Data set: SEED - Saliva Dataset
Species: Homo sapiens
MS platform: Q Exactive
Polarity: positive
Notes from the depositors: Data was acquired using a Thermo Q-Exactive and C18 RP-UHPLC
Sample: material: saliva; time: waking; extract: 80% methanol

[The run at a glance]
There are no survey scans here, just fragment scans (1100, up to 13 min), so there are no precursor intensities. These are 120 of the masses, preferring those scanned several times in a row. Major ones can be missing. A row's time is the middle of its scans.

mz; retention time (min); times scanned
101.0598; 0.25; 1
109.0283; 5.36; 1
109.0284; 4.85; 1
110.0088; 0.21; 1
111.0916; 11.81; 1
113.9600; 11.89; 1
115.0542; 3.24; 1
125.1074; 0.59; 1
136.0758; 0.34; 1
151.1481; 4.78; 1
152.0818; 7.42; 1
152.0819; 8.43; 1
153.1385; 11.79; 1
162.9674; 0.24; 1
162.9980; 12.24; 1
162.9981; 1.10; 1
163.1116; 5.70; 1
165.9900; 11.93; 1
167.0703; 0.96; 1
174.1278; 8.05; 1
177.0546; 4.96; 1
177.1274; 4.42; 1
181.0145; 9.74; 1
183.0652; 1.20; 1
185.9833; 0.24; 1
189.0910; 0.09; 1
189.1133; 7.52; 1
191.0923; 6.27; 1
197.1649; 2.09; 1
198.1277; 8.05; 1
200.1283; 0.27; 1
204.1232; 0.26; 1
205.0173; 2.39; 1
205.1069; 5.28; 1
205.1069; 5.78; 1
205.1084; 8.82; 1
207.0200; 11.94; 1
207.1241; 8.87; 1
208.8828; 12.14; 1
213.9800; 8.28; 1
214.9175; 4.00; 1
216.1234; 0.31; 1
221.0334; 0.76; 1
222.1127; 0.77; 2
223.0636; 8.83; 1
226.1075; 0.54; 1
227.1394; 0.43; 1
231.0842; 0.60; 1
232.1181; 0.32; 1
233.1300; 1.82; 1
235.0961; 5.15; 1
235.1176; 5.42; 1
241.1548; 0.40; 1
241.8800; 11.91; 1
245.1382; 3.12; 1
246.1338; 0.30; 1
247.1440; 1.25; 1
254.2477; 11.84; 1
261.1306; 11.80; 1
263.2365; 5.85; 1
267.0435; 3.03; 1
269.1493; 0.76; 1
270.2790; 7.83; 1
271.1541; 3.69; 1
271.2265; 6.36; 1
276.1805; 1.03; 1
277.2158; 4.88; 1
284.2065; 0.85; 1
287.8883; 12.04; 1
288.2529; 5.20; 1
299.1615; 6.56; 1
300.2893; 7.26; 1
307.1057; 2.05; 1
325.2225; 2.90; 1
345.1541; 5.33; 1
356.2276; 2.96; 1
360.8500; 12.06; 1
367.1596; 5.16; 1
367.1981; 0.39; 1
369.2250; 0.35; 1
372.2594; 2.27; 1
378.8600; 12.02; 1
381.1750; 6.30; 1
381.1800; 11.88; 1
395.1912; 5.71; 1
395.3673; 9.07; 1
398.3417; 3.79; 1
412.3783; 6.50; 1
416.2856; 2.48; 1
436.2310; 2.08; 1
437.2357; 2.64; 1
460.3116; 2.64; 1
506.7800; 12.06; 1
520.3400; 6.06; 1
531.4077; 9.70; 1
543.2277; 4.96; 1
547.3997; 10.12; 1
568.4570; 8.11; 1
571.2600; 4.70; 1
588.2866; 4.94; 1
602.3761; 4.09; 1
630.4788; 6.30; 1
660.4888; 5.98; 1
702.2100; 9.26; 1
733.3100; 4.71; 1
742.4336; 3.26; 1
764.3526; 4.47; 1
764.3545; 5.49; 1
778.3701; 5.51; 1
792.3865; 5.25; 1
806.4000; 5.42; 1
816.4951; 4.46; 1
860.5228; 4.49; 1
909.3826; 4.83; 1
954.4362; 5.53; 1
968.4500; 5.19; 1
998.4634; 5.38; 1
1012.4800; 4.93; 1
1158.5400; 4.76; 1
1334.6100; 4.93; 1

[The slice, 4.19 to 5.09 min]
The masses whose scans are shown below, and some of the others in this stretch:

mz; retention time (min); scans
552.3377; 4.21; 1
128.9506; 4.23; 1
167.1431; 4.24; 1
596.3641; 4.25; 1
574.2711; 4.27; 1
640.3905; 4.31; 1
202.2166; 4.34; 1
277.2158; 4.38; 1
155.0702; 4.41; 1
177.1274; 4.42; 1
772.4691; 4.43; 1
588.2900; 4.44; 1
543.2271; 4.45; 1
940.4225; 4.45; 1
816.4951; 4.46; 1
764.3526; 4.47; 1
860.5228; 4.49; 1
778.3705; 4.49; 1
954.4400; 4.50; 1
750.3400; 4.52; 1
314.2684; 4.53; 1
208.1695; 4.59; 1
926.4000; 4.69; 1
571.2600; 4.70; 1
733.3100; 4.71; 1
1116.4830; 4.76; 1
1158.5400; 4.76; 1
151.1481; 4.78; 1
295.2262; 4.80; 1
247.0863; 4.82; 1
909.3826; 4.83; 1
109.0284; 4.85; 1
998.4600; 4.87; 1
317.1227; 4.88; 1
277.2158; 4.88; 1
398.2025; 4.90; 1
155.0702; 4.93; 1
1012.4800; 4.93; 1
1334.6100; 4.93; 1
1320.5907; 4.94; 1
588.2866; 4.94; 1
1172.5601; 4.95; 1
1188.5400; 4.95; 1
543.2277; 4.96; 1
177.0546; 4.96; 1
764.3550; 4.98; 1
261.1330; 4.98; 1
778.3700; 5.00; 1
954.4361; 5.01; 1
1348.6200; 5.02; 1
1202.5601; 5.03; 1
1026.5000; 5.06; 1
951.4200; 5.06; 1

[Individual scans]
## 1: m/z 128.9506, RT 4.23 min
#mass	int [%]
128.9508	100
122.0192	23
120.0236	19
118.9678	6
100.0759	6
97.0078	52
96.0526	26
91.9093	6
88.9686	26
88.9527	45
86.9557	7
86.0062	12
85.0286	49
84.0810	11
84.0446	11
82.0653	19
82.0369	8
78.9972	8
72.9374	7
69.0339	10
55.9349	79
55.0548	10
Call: Likely inorganic or metal-containing ion. This scan alone may not settle the call.

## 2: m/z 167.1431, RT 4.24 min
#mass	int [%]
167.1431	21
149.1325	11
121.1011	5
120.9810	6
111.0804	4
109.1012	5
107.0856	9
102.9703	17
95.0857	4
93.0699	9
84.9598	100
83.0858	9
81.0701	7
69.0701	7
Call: The ion is C11H19O+. Much of the strong signal is not assigned to this ion.

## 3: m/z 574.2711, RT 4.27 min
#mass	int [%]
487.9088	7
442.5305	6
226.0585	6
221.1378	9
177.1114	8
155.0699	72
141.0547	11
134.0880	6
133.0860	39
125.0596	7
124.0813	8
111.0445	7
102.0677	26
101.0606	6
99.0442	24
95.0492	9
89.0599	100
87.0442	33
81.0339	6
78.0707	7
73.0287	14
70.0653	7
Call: Best ion formula, uncertain: C23H44NO15+.
Fragment ions:
- 221.1378: C10H21O5+
- 177.1114: C8H17O4+
- 155.0699: C8H11O3+
- 141.0547: C7H9O3+
- 133.0860: C6H13O3+
- 125.0596: C7H9O2+
- 111.0445: C6H7O2+
- 101.0606: C5H9O2+
- 99.0442: C5H7O2+
- 95.0492: C6H7O+
- 89.0599: C4H9O2+
- 87.0442: C4H7O2+
- 81.0339: C5H5O+
- 73.0287: C3H5O2+

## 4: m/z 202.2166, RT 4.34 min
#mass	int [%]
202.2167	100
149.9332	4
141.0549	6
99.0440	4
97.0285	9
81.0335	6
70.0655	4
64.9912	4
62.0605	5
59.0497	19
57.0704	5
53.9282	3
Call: The ion is C12H28NO+.

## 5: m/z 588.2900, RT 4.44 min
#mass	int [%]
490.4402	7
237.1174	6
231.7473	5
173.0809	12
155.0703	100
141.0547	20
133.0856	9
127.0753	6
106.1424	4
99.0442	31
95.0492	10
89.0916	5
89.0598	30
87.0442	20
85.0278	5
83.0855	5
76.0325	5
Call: Small ions: 155.0703 C8H11O3+, 141.0547 C7H9O3+, 127.0753 C7H11O2+, 99.0442 C5H7O2+, 95.0492 C6H7O+, 89.0598 C4H9O2+, 87.0442 C4H7O2+, 83.0855 C6H11+. Formula: undetermined. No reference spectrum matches.

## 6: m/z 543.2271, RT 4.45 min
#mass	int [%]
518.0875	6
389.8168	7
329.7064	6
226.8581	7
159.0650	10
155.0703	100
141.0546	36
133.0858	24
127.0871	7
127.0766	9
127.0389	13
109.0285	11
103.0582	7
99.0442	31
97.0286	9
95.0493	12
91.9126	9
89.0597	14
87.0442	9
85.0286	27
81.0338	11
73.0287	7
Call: Small ions: 155.0703 C8H11O3+, 141.0546 C7H9O3+, 127.0871 C6H11N2O+, 127.0389 C6H7O3+, 109.0285 C6H5O2+, 99.0442 C5H7O2+, 97.0286 C5H5O2+, 95.0493 C6H7O+, 89.0597 C4H9O2+, 87.0442 C4H7O2+, 85.0286 C4H5O2+, 81.0338 C5H5O+, 73.0287 C3H5O2+. Formula: undetermined. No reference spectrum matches.

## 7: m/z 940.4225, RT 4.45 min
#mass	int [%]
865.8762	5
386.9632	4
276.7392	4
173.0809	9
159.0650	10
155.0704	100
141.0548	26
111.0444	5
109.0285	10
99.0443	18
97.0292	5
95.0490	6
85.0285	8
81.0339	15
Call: Small ions: 155.0704 C8H11O3+, 141.0548 C7H9O3+, 109.0285 C6H5O2+, 99.0443 C5H7O2+, 85.0285 C4H5O2+, 81.0339 C5H5O+. Formula: undetermined. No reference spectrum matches.

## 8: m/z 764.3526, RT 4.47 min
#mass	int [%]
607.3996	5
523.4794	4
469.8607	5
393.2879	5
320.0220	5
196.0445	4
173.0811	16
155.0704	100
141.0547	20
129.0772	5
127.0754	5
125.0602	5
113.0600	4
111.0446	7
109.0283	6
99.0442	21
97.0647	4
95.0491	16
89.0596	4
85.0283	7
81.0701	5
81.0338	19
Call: Ion C31H58NO20+, likely [M+NH4]+ of C31H54O20; structure open.
Fragment ions:
- 196.0445: C5H10NO7+
- 173.0811: C8H13O4+
- 155.0704: C8H11O3+
- 141.0547: C7H9O3+
- 127.0754: C7H11O2+
- 125.0602: C7H9O2+
- 113.0600: C6H9O2+
- 111.0446: C6H7O2+
- 109.0283: C6H5O2+
- 99.0442: C5H7O2+
- 97.0647: C6H9O+
- 95.0491: C6H7O+
- 89.0596: C4H9O2+
- 85.0283: C4H5O2+
- 81.0701: C6H9+
- 81.0338: C5H5O+

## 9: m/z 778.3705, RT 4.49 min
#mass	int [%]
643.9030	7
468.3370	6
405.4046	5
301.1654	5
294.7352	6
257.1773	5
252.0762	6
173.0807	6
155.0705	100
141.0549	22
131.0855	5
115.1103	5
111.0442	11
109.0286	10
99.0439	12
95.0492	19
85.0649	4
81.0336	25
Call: Best ion formula, uncertain: C32H60NO20+.
Fragment ions:
- 301.1654: C15H25O6+
- 173.0807: C8H13O4+
- 155.0705: C8H11O3+
- 141.0549: C7H9O3+
- 131.0855: C10H11+
- 111.0442: C6H7O2+
- 109.0286: C6H5O2+
- 99.0439: C5H7O2+
- 95.0492: C6H7O+
- 85.0649: C5H9O+
- 81.0336: C5H5O+

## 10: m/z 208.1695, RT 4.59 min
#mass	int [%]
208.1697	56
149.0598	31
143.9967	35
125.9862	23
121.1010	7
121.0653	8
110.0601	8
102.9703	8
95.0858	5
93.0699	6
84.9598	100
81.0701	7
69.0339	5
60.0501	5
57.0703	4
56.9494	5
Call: The ion is C13H22NO+. This scan alone may not settle the call. Much of the strong signal is not assigned to this ion.

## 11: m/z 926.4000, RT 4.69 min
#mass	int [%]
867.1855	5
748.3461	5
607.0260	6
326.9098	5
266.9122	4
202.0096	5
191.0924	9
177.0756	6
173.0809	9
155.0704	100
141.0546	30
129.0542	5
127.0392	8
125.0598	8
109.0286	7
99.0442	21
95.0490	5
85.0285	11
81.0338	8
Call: Small ions: 155.0704 C8H11O3+, 127.0392 C6H7O3+, 125.0598 C7H9O2+, 109.0286 C6H5O2+, 99.0442 C5H7O2+, 85.0285 C4H5O2+, 81.0338 C5H5O+. Formula: undetermined. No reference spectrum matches.

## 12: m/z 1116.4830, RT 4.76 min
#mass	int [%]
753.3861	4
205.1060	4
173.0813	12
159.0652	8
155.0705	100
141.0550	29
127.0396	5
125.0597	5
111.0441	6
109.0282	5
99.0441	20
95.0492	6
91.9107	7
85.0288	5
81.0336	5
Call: Small ions: 155.0705 C8H11O3+, 141.0550 C7H9O3+, 127.0396 C6H7O3+, 125.0597 C7H9O2+, 111.0441 C6H7O2+, 99.0441 C5H7O2+, 95.0492 C6H7O+, 85.0288 C4H5O2+, 81.0336 C5H5O+. Formula: undetermined. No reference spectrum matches.

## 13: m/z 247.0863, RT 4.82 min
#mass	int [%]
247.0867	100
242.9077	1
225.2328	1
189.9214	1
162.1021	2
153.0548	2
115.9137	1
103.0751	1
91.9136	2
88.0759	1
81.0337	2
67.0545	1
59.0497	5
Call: Small ions: 153.0548 C8H9O3+, 88.0759 C4H10NO+, 81.0337 C5H5O+, 67.0545 C5H7+, 59.0497 C3H7O+. Formula: undetermined. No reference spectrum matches.

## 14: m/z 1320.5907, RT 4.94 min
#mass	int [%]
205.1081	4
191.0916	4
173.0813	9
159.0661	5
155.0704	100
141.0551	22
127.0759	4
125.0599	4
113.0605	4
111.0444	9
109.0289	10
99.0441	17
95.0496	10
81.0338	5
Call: Small ions: 155.0704 C8H11O3+, 141.0551 C7H9O3+, 111.0444 C6H7O2+, 109.0289 C6H5O2+, 99.0441 C5H7O2+, 95.0496 C6H7O+. Formula: undetermined. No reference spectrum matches.

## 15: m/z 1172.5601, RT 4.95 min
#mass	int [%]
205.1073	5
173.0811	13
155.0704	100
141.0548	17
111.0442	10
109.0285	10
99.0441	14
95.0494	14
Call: Small ions: 155.0704 C8H11O3+, 141.0548 C7H9O3+, 111.0442 C6H7O2+, 109.0285 C6H5O2+, 99.0441 C5H7O2+, 95.0494 C6H7O+. Formula: undetermined. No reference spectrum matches.

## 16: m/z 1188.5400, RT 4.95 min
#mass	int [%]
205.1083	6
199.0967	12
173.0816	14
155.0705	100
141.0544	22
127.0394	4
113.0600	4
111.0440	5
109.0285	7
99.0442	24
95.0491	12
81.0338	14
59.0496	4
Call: Small ions: 155.0705 C8H11O3+, 109.0285 C6H5O2+, 99.0442 C5H7O2+, 95.0491 C6H7O+, 81.0338 C5H5O+. Formula: undetermined. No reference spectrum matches.

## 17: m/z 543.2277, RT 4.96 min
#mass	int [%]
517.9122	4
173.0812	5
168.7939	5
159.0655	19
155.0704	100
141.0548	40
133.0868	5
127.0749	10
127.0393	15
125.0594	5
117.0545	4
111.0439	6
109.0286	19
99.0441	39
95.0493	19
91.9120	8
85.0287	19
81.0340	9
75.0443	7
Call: Best ion formula, uncertain: C22H39O15+. This ion alone may not settle the call.
Fragment ions:
- 173.0812: C8H13O4+
- 159.0655: C7H11O4+
- 155.0704: C8H11O3+
- 141.0548: C7H9O3+
- 133.0868: C6H13O3+
- 127.0749: C7H11O2+
- 127.0393: C6H7O3+
- 125.0594: C7H9O2+
- 117.0545: C5H9O3+
- 111.0439: C6H7O2+
- 109.0286: C6H5O2+
- 99.0441: C5H7O2+
- 95.0493: C6H7O+
- 85.0287: C4H5O2+
- 81.0340: C5H5O+
- 75.0443: C3H7O2+

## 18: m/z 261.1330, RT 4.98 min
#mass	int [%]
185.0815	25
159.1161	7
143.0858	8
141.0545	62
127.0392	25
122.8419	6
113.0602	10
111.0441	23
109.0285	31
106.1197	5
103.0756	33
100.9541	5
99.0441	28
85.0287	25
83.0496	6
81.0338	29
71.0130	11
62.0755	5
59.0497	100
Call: Best ion formula, uncertain: C12H21O6+.
Fragment ions:
- 185.0815: C9H13O4+ (loss of C3H8O2)
- 143.0858: C11H11+
- 141.0545: C7H9O3+
- 127.0392: C6H7O3+
- 113.0602: C6H9O2+
- 111.0441: C6H7O2+
- 109.0285: C6H5O2+
- 103.0756: C5H11O2+
- 99.0441: C5H7O2+
- 85.0287: C4H5O2+
- 83.0496: C5H7O+
- 81.0338: C5H5O+
- 71.0130: C3H3O2+
- 59.0497: C3H7O+

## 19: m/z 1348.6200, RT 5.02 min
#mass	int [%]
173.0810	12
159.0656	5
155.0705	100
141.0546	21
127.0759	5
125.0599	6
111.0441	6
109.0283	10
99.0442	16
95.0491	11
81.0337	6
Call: Small ions: 155.0705 C8H11O3+, 141.0546 C7H9O3+, 127.0759 C7H11O2+, 125.0599 C7H9O2+, 111.0441 C6H7O2+, 109.0283 C6H5O2+, 99.0442 C5H7O2+, 95.0491 C6H7O+, 81.0337 C5H5O+. Formula: undetermined. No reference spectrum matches.

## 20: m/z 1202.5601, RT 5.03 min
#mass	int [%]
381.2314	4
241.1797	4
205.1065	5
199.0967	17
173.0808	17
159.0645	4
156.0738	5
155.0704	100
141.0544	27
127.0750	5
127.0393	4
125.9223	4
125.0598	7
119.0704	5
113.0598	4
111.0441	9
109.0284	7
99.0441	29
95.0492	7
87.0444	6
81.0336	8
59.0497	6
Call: Small ions: 155.0704 C8H11O3+, 125.0598 C7H9O2+, 111.0441 C6H7O2+, 109.0284 C6H5O2+, 99.0441 C5H7O2+, 95.0492 C6H7O+, 87.0444 C4H7O2+, 81.0336 C5H5O+, 59.0497 C3H7O+. Formula: undetermined. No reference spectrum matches.

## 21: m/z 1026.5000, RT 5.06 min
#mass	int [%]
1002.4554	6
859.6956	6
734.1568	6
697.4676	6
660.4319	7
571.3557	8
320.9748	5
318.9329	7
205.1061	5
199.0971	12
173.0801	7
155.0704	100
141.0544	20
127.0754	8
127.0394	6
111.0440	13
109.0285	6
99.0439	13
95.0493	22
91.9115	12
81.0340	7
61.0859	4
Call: Small ions: 155.0704 C8H11O3+, 127.0754 C7H11O2+, 127.0394 C6H7O3+, 109.0285 C6H5O2+, 95.0493 C6H7O+, 81.0340 C5H5O+. Formula: undetermined. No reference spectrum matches.

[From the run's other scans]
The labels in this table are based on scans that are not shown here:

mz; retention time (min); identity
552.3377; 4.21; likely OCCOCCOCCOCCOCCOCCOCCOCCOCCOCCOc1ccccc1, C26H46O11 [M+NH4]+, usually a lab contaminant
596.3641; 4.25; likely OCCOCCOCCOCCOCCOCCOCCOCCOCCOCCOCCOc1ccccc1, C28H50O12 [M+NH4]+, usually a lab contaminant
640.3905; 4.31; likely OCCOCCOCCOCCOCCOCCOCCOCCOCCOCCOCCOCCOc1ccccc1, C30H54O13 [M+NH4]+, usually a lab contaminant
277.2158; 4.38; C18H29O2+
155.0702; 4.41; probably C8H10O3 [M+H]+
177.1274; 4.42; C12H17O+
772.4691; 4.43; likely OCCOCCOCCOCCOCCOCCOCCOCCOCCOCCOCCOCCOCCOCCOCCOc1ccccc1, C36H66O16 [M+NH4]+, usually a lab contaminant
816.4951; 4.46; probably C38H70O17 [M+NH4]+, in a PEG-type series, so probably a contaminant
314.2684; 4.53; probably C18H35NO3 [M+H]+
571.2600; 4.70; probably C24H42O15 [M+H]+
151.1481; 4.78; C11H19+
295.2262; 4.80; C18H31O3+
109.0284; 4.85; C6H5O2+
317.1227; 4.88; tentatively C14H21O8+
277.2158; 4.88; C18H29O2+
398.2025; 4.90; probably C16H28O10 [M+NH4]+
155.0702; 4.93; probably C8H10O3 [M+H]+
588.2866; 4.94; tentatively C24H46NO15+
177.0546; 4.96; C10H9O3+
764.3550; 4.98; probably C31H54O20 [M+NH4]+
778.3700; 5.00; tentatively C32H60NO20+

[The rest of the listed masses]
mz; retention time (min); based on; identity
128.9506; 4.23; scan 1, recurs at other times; probably an inorganic or metal-containing ion (perhaps background, or a peak's tail)
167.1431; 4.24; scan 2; probably C11H19O+ (the spectrum may be mixed)
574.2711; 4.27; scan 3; tentatively C23H44NO15+
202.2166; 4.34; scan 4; probably C12H28NO+
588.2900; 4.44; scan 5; no label
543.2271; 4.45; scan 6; no label
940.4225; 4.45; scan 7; no label
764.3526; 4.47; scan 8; probably C31H54O20 [M+NH4]+
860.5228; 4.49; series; likely a PEG-type polymer or detergent, one of a series 44.026 Da apart in neutral mass
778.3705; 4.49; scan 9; tentatively C32H60NO20+
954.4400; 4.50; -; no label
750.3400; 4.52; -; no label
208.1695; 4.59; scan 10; probably C13H22NO+ (the spectrum may be mixed)
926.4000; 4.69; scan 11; no label
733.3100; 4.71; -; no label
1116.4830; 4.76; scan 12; no label
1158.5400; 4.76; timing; probably [2M+NH4]+ of the molecule that gives 571.2600 (C24H42O15)
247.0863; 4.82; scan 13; no label
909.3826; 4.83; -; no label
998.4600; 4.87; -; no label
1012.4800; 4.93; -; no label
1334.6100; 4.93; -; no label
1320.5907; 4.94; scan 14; no label
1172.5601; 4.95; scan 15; no label
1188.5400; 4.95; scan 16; no label
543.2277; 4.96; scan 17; tentatively C22H39O15+
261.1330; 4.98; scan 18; tentatively C12H21O6+
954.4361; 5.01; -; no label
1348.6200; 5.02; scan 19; no label
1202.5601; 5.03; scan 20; no label
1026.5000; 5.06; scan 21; no label
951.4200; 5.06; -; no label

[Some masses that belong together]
- At 4.70 min, 2 masses probably come from one molecule, C24H42O15: 571.2600 [M+H]+ and 1158.5400 [2M+NH4]+.